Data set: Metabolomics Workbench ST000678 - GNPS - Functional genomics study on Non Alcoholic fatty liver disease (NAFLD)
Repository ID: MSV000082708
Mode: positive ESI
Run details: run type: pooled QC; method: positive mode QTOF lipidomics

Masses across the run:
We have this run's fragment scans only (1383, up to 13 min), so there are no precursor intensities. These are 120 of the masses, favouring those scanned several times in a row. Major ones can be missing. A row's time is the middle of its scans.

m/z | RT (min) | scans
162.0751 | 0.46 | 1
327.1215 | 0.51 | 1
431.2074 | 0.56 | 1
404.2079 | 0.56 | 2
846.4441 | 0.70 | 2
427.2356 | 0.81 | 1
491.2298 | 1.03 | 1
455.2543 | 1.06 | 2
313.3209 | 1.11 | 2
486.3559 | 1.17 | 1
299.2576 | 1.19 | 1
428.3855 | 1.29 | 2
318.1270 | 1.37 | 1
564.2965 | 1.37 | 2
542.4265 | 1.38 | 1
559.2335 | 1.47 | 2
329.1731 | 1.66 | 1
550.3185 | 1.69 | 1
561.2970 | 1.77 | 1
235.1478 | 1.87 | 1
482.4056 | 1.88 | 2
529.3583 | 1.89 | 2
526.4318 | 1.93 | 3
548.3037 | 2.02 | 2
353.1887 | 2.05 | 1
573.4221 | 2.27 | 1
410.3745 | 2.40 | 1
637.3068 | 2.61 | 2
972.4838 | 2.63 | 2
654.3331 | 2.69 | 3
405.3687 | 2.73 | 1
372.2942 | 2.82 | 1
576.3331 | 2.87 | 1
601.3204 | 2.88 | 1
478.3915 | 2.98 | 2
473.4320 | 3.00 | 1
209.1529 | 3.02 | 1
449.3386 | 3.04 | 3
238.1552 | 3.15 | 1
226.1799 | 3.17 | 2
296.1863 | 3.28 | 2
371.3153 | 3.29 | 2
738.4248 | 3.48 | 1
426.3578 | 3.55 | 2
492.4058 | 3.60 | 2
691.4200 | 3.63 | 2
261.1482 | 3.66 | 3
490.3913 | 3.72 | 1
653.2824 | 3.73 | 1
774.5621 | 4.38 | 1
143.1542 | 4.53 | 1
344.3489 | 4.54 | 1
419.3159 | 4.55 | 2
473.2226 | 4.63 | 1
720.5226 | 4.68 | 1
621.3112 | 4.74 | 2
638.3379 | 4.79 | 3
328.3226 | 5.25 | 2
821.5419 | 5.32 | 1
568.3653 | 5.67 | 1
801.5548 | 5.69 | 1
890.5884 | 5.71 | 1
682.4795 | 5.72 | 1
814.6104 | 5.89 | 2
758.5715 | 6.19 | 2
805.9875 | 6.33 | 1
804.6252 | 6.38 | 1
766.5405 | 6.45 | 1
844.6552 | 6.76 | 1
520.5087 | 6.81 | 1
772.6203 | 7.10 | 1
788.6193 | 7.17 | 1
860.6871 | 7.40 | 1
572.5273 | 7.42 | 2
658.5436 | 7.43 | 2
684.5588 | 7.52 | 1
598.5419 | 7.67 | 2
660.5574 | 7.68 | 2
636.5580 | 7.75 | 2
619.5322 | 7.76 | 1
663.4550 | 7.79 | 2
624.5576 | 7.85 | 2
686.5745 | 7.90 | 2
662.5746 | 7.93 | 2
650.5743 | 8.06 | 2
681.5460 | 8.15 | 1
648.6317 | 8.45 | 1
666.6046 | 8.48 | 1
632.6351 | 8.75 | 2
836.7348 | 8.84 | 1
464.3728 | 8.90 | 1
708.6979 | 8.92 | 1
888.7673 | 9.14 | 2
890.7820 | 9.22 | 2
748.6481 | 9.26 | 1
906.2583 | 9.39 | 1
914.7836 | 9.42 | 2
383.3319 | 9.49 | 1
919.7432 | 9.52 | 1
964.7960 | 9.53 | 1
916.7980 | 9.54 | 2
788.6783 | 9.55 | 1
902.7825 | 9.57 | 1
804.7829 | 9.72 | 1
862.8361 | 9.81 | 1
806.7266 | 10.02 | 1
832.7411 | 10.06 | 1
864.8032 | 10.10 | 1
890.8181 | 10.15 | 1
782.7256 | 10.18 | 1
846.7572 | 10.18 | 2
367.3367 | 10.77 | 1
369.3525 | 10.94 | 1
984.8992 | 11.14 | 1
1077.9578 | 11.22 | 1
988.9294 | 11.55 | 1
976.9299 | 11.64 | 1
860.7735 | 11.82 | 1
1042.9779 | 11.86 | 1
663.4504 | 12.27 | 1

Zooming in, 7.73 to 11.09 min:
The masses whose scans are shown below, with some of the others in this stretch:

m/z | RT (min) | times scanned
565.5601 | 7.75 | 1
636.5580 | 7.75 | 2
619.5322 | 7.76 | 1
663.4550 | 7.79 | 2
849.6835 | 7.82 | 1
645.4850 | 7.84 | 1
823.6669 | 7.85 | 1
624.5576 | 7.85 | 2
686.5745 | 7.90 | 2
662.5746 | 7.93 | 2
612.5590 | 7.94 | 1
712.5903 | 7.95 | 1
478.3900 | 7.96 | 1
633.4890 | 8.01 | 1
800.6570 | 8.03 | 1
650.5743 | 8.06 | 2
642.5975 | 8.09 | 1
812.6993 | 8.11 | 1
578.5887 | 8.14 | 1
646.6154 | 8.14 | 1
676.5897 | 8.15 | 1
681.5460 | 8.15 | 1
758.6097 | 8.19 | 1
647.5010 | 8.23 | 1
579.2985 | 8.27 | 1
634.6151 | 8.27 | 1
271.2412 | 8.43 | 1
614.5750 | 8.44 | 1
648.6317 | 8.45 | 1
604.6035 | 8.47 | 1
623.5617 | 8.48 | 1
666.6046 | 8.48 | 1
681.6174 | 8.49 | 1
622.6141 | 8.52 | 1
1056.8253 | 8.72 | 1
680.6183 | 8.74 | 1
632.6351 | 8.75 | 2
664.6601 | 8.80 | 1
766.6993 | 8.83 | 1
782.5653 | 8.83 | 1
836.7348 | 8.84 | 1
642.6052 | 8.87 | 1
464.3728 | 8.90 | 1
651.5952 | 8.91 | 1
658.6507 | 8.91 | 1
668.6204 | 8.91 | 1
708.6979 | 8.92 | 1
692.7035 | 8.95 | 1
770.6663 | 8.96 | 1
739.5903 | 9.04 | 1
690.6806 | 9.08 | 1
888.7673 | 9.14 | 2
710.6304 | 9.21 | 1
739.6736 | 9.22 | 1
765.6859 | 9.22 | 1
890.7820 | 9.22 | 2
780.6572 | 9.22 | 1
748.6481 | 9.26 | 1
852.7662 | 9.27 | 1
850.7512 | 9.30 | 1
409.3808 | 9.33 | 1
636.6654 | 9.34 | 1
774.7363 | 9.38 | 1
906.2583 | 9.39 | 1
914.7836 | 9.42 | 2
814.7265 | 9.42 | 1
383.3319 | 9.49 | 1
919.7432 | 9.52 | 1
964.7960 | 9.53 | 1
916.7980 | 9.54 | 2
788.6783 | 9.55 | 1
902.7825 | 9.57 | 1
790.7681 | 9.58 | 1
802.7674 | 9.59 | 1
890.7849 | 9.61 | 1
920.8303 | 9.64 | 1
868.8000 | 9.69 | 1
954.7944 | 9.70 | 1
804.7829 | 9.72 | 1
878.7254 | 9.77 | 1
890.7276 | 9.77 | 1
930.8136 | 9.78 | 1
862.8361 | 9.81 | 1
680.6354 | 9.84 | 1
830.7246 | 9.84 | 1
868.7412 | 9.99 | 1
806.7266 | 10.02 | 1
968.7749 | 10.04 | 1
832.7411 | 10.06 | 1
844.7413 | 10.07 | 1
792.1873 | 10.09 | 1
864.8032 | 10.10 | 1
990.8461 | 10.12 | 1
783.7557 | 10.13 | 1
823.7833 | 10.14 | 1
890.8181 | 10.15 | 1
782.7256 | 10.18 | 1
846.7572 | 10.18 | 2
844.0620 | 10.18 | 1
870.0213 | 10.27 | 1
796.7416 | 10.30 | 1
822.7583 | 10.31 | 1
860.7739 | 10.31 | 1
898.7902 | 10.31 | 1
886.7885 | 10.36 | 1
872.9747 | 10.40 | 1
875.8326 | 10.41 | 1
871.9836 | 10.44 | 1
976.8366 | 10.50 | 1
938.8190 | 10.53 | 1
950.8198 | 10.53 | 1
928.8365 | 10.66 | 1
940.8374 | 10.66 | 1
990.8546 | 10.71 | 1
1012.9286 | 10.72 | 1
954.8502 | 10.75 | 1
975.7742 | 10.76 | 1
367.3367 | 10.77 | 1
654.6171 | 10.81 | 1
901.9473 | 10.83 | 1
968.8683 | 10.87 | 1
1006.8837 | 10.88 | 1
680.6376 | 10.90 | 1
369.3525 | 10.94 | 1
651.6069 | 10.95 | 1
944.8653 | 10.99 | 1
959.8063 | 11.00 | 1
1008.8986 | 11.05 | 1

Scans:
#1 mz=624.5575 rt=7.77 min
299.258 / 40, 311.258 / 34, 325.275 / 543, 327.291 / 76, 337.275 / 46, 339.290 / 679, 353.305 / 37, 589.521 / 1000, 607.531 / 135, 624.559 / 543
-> Ion formula C38H74NO5+; adduct and structure open.
Peak assignments: 339.290: C21H39O3+; 589.521: C38H69O4+ (H2O + NH3 lost); 607.531: C38H71O5+ (NH3 lost); 624.559: C38H74NO5+ precursor

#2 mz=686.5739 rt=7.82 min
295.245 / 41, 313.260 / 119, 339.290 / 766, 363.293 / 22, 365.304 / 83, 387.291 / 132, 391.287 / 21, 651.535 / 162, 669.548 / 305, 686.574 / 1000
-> diacylglycerol; DG 18:1_22:5; C43H72O5; [M+NH4]+.
Peak assignments: 339.290: C21H39O3+; 365.304: C23H41O3+; 387.291: C25H39O3+; 651.535: C43H71O4+ (H2O + NH3 lost); 669.548: C43H73O5+ (NH3 lost); 686.574: C43H76NO5+ precursor

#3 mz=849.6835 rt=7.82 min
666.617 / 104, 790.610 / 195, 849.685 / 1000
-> [M+Na]+ of SM 43:2;O2, C48H95N2O6P.
Peak assignments: 790.610: C45H86NNaO6P+ (C3H9N lost); 849.685: C48H95N2NaO6P+ precursor

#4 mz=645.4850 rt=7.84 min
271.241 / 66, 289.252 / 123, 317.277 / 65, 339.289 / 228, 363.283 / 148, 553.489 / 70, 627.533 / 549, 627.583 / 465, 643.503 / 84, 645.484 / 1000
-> Tentative composition C38H70KO5+. This ion alone may not settle the call.

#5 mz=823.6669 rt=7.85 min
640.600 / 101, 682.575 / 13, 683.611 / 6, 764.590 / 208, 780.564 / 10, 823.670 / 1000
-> Ion C46H93N2NaO6P+, likely [M+Na]+ of C46H93N2O6P; structure open. Likely class: Sphingolipids.
Peak assignments: 764.590: C43H84NNaO6P+ (C3H9N lost); 823.670: C46H93N2NaO6P+ precursor

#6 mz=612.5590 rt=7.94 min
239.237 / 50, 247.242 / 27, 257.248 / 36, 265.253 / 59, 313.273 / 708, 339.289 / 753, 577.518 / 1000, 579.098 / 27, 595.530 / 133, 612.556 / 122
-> Level 3: DG 16:0_18:1 | C37H70O5 | [M+NH4]+.
Peak assignments: 239.237: C16H31O+; 265.253: C18H33O+; 313.273: C19H37O3+; 339.289: C21H39O3+; 577.518: C37H69O4+ (H2O + NH3 lost); 595.530: C37H71O5+ (NH3 lost); 612.556: C37H74NO5+ precursor

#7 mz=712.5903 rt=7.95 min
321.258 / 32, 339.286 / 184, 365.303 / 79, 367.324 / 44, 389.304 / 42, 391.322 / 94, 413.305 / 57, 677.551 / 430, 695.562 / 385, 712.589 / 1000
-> Ion formula C45H78NO5+; adduct and structure open. Likely class: Glycerolipids.
Peak assignments: 321.258: C24H33+; 339.286: C21H39O3+; 365.303: C23H41O3+; 367.324: C26H41N+•; 389.304: C25H41O3+; 413.305: C27H41O3+; 677.551: C45H73O4+ (H2O + NH3 lost); 695.562: C45H75O5+ (NH3 lost); 712.589: C45H78NO5+ precursor

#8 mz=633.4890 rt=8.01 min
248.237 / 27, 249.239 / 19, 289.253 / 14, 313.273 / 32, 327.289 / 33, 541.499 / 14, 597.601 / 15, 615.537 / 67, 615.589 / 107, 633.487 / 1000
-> Elutes with scan 6, and together they fit one molecule, C37H70O5, as [M+NH4]+ there and [M+K]+ here. So this ion is probably C37H70KO5+.

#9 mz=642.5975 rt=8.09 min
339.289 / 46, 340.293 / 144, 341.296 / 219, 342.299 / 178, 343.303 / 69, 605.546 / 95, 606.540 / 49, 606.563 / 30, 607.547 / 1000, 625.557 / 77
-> Ranked ion formulas (unconfirmed): C39H81NO3P+, score 0.09.

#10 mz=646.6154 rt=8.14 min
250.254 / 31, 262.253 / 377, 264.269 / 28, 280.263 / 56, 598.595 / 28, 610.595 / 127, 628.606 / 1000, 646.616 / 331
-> Ion formula C42H80NO3+; adduct and structure open.

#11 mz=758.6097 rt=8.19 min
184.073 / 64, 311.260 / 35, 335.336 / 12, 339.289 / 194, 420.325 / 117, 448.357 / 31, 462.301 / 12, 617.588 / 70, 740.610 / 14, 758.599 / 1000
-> Ion formula C43H85NO7P+; adduct and structure open.
Peak assignments: 184.073: C5H15NO4P+; 311.260: C22H33N+•; 339.289: C21H39O3+; 420.325: C22H47NO4P+; 448.357: C24H51NO4P+; 617.588: C41H77O3+; 758.599: C43H85NO7P+ precursor

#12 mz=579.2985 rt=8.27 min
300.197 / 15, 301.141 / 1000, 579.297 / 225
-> Ion formula C32H44NaO8+; adduct and structure open.

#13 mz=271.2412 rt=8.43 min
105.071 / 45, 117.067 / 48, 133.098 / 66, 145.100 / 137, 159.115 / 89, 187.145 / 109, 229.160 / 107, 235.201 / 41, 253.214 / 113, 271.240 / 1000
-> Fragments with one fitting formula: 145.100 C11H13+.

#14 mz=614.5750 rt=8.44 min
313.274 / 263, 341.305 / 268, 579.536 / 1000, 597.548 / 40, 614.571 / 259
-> Tentative composition C37H76NO5+.
Peak assignments: 313.274: C19H37O3+; 341.305: C21H41O3+; 579.536: C37H71O4+ (H2O + NH3 lost); 614.571: C37H76NO5+ precursor

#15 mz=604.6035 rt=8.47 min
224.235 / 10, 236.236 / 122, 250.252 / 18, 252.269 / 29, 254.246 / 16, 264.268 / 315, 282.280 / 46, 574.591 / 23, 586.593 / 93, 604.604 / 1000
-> Ion formula C40H78NO2+; adduct and structure open. Likely class: Sphingolipids.
Peak assignments: 236.236: C16H30N+; 250.252: C17H32N+; 252.269: C17H34N+; 254.246: C16H32NO+; 264.268: C18H34N+; 282.280: C18H36NO+; 574.591: C39H76NO+ (CH2O lost); 586.593: C40H76NO+ (H2O lost); 604.604: C40H78NO2+ precursor

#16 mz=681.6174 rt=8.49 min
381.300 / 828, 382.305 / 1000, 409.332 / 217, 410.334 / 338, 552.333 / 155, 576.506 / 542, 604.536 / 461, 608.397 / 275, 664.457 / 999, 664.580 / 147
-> Ion formula C41H81N2O5+; adduct and structure open. This ion alone may not settle the call.
Peak assignments: 381.300: C23H41O4+; 409.332: C25H45O4+; 576.506: C37H68O4+•

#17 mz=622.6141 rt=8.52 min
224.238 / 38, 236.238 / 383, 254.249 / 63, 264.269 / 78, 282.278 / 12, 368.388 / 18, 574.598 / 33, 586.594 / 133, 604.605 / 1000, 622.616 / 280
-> Tentatively the lipid Cer 40:1;O2 (C40H79NO3, [M+H]+).
Peak assignments: 236.238: C16H30N+; 254.249: C16H32NO+; 264.269: C18H34N+; 586.594: C40H76NO+ (2 H2O lost); 604.605: C40H78NO2+ (H2O lost); 622.616: C40H80NO3+ precursor

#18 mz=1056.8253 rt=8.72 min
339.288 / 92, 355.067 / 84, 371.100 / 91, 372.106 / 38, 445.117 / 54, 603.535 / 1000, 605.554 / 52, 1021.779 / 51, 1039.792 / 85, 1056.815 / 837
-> Tentative composition C60H115NO11P+.
Chance of each structure for C60H111O11P [M+NH4]+: CCCCCCCCC=CCCCCCCCC(=O)OCC(O)COP(=O)(O)OCC(COC(=O)CCCCCCCC=CCCCCCCCC)OC(=O)CCCCCCCC=CCCCCCCCC, p=9%; CCCCCCCCC=CCCCCCCCC(=O)OCC(COP(=O)(O)OCC(CO)OC(=O)CCCCCCCC=CCCCCCCCC)OC(=O)CCCCCCCC=CCCCCCCCC, p=6%; none of these, p=85%
Peak assignments: 339.288: C21H39O3+; 603.535: C39H71O4+; 1021.779: C60H110O10P+ (H2O + NH3 lost); 1039.792: C60H112O11P+ (NH3 lost); 1056.815: C60H115NO11P+ precursor

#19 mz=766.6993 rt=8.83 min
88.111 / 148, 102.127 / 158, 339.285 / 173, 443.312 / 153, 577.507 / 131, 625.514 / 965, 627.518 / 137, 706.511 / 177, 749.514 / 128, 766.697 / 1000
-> Fragments with one fitting formula: 102.127 C6H16N+, 88.111 C5H14N+.

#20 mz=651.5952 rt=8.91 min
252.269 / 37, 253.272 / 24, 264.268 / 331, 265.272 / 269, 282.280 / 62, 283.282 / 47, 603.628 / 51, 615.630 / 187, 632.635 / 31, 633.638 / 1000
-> Ion formula C41H79O5+; adduct and structure open. This ion alone may not settle the call. Some main peaks are unassigned, so the spectrum may be mixed.

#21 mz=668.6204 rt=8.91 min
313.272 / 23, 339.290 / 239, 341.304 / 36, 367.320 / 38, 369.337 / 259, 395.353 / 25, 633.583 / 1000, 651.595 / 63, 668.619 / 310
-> The fragments point to diacylglycerol: DG 18:1_20:0, C41H78O5, [M+NH4]+. Double-bond positions are not determined.
Peak assignments: 339.290: C21H39O3+; 369.337: C23H45O3+; 633.583: C41H77O4+ (H2O + NH3 lost); 651.595: C41H79O5+ (NH3 lost); 668.619: C41H82NO5+ precursor

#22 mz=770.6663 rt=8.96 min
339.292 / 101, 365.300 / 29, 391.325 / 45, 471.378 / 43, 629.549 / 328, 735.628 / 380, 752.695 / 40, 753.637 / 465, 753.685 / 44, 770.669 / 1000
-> Ion formula C49H88NO5+; adduct and structure open.
Peak assignments: 339.292: C24H37N+•; 629.549: C41H73O4+; 735.628: C49H83O4+ (H2O + NH3 lost); 753.637: C49H85O5+ (NH3 lost); 770.669: C49H88NO5+ precursor

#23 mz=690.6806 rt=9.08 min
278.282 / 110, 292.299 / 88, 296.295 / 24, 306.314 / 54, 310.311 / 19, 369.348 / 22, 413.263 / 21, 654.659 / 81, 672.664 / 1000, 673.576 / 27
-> Ion C45H88NO3+, likely [M+H]+ of C45H87NO3; structure open.
Peak assignments: 292.299: C20H38N+; 306.314: C21H40N+; 672.664: C45H86NO2+ (H2O lost)

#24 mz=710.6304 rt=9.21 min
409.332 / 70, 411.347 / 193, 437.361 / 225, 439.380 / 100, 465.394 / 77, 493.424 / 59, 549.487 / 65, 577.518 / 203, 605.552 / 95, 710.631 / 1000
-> Ion formula C43H84NO6+; adduct and structure open.
Peak assignments: 409.332: C25H45O4+; 411.347: C25H47O4+; 437.361: C27H49O4+; 465.394: C29H53O4+; 493.424: C31H57O4+; 549.487: C35H65O4+; 577.518: C37H69O4+; 710.631: C43H84NO6+ precursor

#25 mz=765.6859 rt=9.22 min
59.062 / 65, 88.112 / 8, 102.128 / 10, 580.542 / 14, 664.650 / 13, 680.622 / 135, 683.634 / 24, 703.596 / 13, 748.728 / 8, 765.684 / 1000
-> Fragments with one fitting formula: 102.128 C6H16N+, 88.112 C5H14N+.

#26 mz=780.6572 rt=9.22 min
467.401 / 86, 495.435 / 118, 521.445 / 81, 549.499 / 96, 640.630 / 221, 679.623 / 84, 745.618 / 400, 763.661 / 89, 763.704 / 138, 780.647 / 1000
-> Precursor loses H2O + NH3 to 745.618.

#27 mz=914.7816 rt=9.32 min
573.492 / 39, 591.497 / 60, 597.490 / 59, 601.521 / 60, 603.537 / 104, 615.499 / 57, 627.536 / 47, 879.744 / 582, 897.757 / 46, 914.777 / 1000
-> Tentative composition C57H104NO7+.
Peak assignments: 591.497: C37H67O5+; 597.490: C39H65O4+; 601.521: C39H69O4+; 603.537: C39H71O4+; 615.499: C39H67O5+; 627.536: C41H71O4+; 879.744: C57H99O6+ (H2O + NH3 lost); 897.757: C57H101O7+ (NH3 lost); 914.777: C57H104NO7+ precursor

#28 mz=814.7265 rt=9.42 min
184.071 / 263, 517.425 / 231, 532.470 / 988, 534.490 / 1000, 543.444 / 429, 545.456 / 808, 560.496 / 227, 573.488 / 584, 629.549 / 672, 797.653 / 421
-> Tentative composition C52H96NO5+.
Peak assignments: 517.425: C33H57O4+; 532.470: C34H62NO3+; 534.490: C34H64NO3+; 545.456: C35H61O4+; 573.488: C37H65O4+; 629.549: C41H73O4+

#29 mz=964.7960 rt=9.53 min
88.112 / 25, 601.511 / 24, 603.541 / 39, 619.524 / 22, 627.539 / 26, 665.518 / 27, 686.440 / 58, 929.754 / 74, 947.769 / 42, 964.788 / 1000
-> Precursor loses H2O + NH3 to 929.754. Fragments with one fitting formula: 88.112 C5H14N+.

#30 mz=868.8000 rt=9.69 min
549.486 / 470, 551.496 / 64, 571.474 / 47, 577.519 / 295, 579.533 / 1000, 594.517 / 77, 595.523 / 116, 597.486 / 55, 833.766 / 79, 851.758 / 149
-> Tentative composition C53H106NO7+.

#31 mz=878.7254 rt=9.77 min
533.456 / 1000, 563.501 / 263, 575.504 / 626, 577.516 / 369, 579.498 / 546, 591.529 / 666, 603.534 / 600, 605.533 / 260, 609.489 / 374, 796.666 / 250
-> Tentative composition C54H97NNaO6+. This ion alone may not settle the call.
Peak assignments: 575.504: C37H67O4+; 591.529: C36H72NaO4+; 609.489: C40H65O4+

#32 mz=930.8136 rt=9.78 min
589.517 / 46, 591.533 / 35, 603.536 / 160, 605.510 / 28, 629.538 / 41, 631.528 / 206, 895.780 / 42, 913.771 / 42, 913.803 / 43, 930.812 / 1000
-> Ion formula C58H108NO7+; adduct and structure open.
Peak assignments: 589.517: C38H69O4+; 591.533: C38H71O4+; 603.536: C39H71O4+; 605.510: C38H69O5+; 629.538: C40H71NO4+•; 631.528: C40H71O5+; 913.803: C58H107NO6+•; 930.812: C58H108NO7+ precursor

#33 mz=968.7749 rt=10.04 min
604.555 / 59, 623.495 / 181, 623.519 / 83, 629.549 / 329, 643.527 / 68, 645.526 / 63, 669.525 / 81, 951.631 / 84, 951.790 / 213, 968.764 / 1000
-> Ion C63H102NO6+, likely [M+NH4]+ of C63H98O6; structure open. Likely class: Glycerolipids.
Peak assignments: 604.555: C43H72O+•; 623.519: C45H67O+; 629.549: C41H73O4+; 643.527: C41H71O5+; 669.525: C46H69O3+; 968.764: C63H102NO6+ precursor

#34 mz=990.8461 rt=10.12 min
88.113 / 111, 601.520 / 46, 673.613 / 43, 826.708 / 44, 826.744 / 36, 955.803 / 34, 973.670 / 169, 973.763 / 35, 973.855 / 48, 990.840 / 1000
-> Precursor loses H2O + NH3 to 955.803. Fragments with one fitting formula: 88.113 C5H14N+.

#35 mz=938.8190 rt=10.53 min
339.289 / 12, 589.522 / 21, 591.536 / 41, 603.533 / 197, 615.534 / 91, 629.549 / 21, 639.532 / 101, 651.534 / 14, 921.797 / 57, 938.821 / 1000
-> Ion formula C60H108NO6+; adduct and structure open.
Peak assignments: 339.289: C21H39O3+; 589.522: C41H67NO+•; 603.533: C39H71O4+; 615.534: C40H71O4+; 629.549: C41H73O4+; 639.532: C42H71O4+; 651.534: C43H71O4+; 938.821: C60H108NO6+ precursor

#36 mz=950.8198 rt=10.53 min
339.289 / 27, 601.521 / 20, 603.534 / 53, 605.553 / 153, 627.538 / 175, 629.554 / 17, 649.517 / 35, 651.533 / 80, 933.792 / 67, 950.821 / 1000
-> Ion formula C61H108NO6+; adduct and structure open.
Peak assignments: 339.289: C21H39O3+; 603.534: C39H71O4+; 627.538: C41H71O4+; 649.517: C43H69O4+; 651.533: C43H71O4+; 933.792: C61H105O6+ (NH3 lost); 950.821: C61H108NO6+ precursor

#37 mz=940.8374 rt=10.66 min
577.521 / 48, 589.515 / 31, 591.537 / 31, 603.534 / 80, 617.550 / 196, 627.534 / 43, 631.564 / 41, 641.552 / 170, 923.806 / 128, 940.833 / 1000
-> Ion formula C60H110NO6+; adduct and structure open.
Peak assignments: 589.515: C38H69O4+; 603.534: C39H71O4+; 617.550: C40H73O4+; 627.534: C41H71O4+; 631.564: C41H75O4+; 641.552: C42H73O4+; 923.806: C60H107O6+ (NH3 lost); 940.833: C60H110NO6+ precursor

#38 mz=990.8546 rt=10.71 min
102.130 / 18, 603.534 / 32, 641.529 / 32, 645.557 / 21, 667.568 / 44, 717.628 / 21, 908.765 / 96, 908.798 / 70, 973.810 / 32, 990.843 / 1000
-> Tentative composition C64H112NO6+.
Peak assignments: 603.534: C39H71O4+; 645.557: C45H73O2+; 667.568: C44H75O4+; 717.628: C45H83NO5+•; 908.765: C58H102NO6+ (C6H10 lost); 908.798: C63H104O3+•; 990.843: C64H112NO6+ precursor

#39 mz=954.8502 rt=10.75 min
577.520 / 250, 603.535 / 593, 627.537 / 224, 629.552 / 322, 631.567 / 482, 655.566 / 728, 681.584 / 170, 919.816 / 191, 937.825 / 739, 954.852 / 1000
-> Ion formula C61H112NO6+; adduct and structure open.
Peak assignments: 603.535: C39H71O4+; 627.537: C41H71O4+; 629.552: C41H73O4+; 631.567: C41H75O4+; 655.566: C43H75O4+; 681.584: C45H77O4+; 937.825: C61H109O6+ (NH3 lost); 954.852: C61H112NO6+ precursor

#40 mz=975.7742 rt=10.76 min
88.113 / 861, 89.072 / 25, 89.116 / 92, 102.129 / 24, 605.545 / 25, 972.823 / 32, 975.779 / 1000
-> Tentative composition C61H108KO6+. This ion alone may not settle the call.

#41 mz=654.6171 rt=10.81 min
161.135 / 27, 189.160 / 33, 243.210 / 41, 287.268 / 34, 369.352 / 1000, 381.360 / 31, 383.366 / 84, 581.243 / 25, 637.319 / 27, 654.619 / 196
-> Level 3: CE 17:1 | C44H76O2 | [M+NH4]+.
Peak assignments: 243.210: C18H27+; 369.352: C27H45+; 383.366: C28H47+; 654.619: C44H80NO2+ precursor

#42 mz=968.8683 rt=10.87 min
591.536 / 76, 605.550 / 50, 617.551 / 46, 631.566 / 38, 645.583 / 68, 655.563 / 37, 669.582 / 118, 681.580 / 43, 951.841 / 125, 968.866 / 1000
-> Ion formula C62H114NO6+; adduct and structure open.
Peak assignments: 605.550: C39H73O4+; 617.551: C40H73O4+; 631.566: C41H75O4+; 645.583: C42H77O4+; 655.563: C43H75O4+; 669.582: C44H77O4+; 681.580: C45H77O4+; 951.841: C62H111O6+ (NH3 lost); 968.866: C62H114NO6+ precursor

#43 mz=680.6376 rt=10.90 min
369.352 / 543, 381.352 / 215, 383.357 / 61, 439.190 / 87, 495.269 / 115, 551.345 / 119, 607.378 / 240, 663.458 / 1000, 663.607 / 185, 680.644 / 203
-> cholesteryl ester; CE 19:2; C46H78O2; [M+NH4]+.
Peak assignments: 369.352: C27H45+; 381.352: C28H45+; 663.607: C46H79O2+ (NH3 lost)

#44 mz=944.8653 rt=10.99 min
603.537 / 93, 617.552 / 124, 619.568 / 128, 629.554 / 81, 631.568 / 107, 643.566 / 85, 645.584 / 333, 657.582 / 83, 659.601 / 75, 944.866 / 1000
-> Ion formula C60H114NO6+; adduct and structure open.
Peak assignments: 603.537: C39H71O4+; 617.552: C40H73O4+; 619.568: C40H75O4+; 631.568: C41H75O4+; 643.566: C42H75O4+; 645.584: C42H77O4+; 657.582: C43H77O4+; 944.866: C60H114NO6+ precursor

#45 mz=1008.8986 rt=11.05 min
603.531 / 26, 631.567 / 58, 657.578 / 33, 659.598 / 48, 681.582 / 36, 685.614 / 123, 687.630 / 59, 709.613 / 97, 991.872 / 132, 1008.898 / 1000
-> Ion formula C65H118NO6+; adduct and structure open.
Peak assignments: 603.531: C39H71O4+; 657.578: C43H77O4+; 659.598: C43H79O4+; 681.582: C45H77O4+; 685.614: C45H81O4+; 709.613: C47H81O4+; 991.872: C65H115O6+ (NH3 lost); 1008.898: C65H118NO6+ precursor

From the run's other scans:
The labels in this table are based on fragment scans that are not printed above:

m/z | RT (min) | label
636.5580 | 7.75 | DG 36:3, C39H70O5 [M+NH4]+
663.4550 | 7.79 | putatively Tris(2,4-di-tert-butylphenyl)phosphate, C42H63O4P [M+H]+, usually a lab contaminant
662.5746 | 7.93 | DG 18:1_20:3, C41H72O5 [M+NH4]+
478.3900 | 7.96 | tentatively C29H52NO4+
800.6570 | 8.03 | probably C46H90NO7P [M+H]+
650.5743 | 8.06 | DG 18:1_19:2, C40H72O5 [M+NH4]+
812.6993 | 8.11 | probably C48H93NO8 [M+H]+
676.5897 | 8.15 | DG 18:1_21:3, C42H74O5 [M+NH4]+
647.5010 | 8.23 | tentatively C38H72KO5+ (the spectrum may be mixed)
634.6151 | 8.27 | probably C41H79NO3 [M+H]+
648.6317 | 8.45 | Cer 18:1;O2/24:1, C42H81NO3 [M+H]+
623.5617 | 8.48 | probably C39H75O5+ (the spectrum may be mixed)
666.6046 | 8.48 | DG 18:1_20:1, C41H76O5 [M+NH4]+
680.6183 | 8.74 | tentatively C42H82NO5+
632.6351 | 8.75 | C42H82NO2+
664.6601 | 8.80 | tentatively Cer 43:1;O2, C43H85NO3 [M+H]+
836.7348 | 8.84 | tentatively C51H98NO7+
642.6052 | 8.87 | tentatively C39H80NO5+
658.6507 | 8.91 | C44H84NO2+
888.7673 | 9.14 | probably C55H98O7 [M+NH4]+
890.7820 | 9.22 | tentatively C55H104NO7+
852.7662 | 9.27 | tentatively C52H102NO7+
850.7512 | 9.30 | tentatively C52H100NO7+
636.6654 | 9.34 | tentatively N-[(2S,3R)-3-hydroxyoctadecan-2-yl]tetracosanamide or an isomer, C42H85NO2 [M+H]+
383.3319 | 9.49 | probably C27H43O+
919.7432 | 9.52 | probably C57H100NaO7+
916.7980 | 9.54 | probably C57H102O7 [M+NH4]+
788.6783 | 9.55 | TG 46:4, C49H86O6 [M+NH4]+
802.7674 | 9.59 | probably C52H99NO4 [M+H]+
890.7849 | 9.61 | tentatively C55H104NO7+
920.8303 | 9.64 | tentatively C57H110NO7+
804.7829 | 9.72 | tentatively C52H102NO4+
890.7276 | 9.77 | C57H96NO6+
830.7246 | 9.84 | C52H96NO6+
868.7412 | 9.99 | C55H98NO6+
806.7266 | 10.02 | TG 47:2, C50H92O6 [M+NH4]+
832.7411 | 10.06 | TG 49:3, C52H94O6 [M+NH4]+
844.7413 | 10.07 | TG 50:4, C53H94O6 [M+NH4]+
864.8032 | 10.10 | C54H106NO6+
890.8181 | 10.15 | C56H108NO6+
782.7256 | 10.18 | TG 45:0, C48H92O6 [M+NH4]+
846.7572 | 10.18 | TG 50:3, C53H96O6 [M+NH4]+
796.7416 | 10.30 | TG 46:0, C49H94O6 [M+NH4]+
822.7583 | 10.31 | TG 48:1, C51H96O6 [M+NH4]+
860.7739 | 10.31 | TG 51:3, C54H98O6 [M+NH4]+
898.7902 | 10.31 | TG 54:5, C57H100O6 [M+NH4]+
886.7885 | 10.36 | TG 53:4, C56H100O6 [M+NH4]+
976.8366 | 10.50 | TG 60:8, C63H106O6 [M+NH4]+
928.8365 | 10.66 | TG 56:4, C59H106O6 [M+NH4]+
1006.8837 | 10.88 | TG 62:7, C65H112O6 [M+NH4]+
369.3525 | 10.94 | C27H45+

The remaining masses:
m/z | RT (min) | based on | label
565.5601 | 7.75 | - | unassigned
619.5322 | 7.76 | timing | probably [M+H]+ of the molecule that gives 636.5580 (DG 36:3)
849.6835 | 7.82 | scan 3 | SM 43:2;O2, C48H95N2O6P [M+Na]+
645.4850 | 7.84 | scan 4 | tentatively C38H70KO5+
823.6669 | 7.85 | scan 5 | probably C46H93N2O6P [M+Na]+
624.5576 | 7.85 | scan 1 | C38H74NO5+
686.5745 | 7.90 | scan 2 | DG 18:1_22:5, C43H72O5 [M+NH4]+
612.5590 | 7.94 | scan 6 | DG 16:0_18:1, C37H70O5 [M+NH4]+
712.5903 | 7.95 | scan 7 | C45H78NO5+
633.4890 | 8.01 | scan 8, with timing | probably [M+K]+ of the molecule that gives 612.5590 (DG 16:0_18:1)
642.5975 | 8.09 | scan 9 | unassigned
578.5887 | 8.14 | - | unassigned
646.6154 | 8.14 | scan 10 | probably C42H80NO3+
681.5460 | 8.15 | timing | probably [M+Na]+ of the molecule that gives 676.5897 (DG 18:1_21:3)
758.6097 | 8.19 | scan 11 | C43H85NO7P+
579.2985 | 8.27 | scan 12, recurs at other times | C32H44NaO8+ (perhaps background, or a peak's tail)
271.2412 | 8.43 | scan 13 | unassigned
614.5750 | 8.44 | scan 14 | tentatively C37H76NO5+
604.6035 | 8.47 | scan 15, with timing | probably [M+H-H2O]+ of the molecule that gives 622.6141 (tentatively Cer 40:1;O2)
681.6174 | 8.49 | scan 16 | probably C41H81N2O5+
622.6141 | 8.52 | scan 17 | tentatively Cer 40:1;O2, C40H79NO3 [M+H]+
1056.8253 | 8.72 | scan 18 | tentatively C60H115NO11P+
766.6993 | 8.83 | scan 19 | unassigned
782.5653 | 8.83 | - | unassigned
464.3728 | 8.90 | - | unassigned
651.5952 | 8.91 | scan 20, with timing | probably [M+H]+ of the molecule that gives 668.6204 (DG 18:1_20:0)
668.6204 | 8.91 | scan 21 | DG 18:1_20:0, C41H78O5 [M+NH4]+
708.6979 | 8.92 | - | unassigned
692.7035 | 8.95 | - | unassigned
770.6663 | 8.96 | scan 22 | C49H88NO5+
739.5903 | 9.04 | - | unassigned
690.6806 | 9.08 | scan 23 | probably C45H87NO3 [M+H]+
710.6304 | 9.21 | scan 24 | C43H84NO6+
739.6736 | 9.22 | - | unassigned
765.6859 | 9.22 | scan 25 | unassigned
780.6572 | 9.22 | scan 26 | unassigned
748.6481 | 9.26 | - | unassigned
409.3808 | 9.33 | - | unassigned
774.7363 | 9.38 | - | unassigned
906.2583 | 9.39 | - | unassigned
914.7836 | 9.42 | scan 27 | tentatively C57H104NO7+
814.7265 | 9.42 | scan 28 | tentatively C52H96NO5+
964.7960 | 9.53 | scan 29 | unassigned
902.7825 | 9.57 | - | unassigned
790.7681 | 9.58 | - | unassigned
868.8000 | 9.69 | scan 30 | tentatively C53H106NO7+
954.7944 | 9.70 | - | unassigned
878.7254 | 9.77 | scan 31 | tentatively C54H97NNaO6+
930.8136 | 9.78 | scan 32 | C58H108NO7+
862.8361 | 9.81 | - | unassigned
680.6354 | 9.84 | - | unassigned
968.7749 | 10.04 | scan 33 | probably C63H98O6 [M+NH4]+
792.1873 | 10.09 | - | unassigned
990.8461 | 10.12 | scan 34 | unassigned
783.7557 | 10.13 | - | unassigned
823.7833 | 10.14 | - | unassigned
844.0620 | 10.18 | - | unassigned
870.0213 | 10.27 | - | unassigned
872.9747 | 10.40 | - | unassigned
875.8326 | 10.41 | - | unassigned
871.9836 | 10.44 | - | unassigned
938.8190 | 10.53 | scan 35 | C60H108NO6+
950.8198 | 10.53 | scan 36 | C61H108NO6+
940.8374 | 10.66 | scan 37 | C60H110NO6+
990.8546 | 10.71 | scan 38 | tentatively C64H112NO6+
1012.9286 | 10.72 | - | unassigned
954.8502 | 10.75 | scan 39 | C61H112NO6+
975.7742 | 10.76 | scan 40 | tentatively C61H108KO6+
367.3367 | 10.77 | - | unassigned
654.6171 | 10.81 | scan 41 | CE 17:1, C44H76O2 [M+NH4]+
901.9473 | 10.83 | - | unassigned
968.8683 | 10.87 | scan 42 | C62H114NO6+
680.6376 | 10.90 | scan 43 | CE 19:2, C46H78O2 [M+NH4]+
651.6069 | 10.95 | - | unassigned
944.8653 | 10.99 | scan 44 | C60H114NO6+
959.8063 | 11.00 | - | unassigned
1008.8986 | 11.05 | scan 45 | C65H118NO6+

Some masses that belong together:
- At 7.75 min, 2 masses probably come from one molecule, DG 36:3 (C39H70O5): 636.5580 [M+NH4]+ and 619.5322 [M+H]+.
- At 7.94 min, 2 masses probably come from one molecule, DG 16:0_18:1 (C37H70O5): 612.5590 [M+NH4]+ and 633.4890 [M+K]+.
- At 8.15 min, 2 masses probably come from one molecule, DG 18:1_21:3 (C42H74O5): 676.5897 [M+NH4]+ and 681.5460 [M+Na]+.
- At 8.52 min, 2 masses probably come from one molecule, tentatively Cer 40:1;O2 (C40H79NO3): 622.6141 [M+H]+ and 604.6035 [M+H-H2O]+.
- At 8.91 min, 2 masses probably come from one molecule, DG 18:1_20:0 (C41H78O5): 668.6204 [M+NH4]+ and 651.5952 [M+H]+.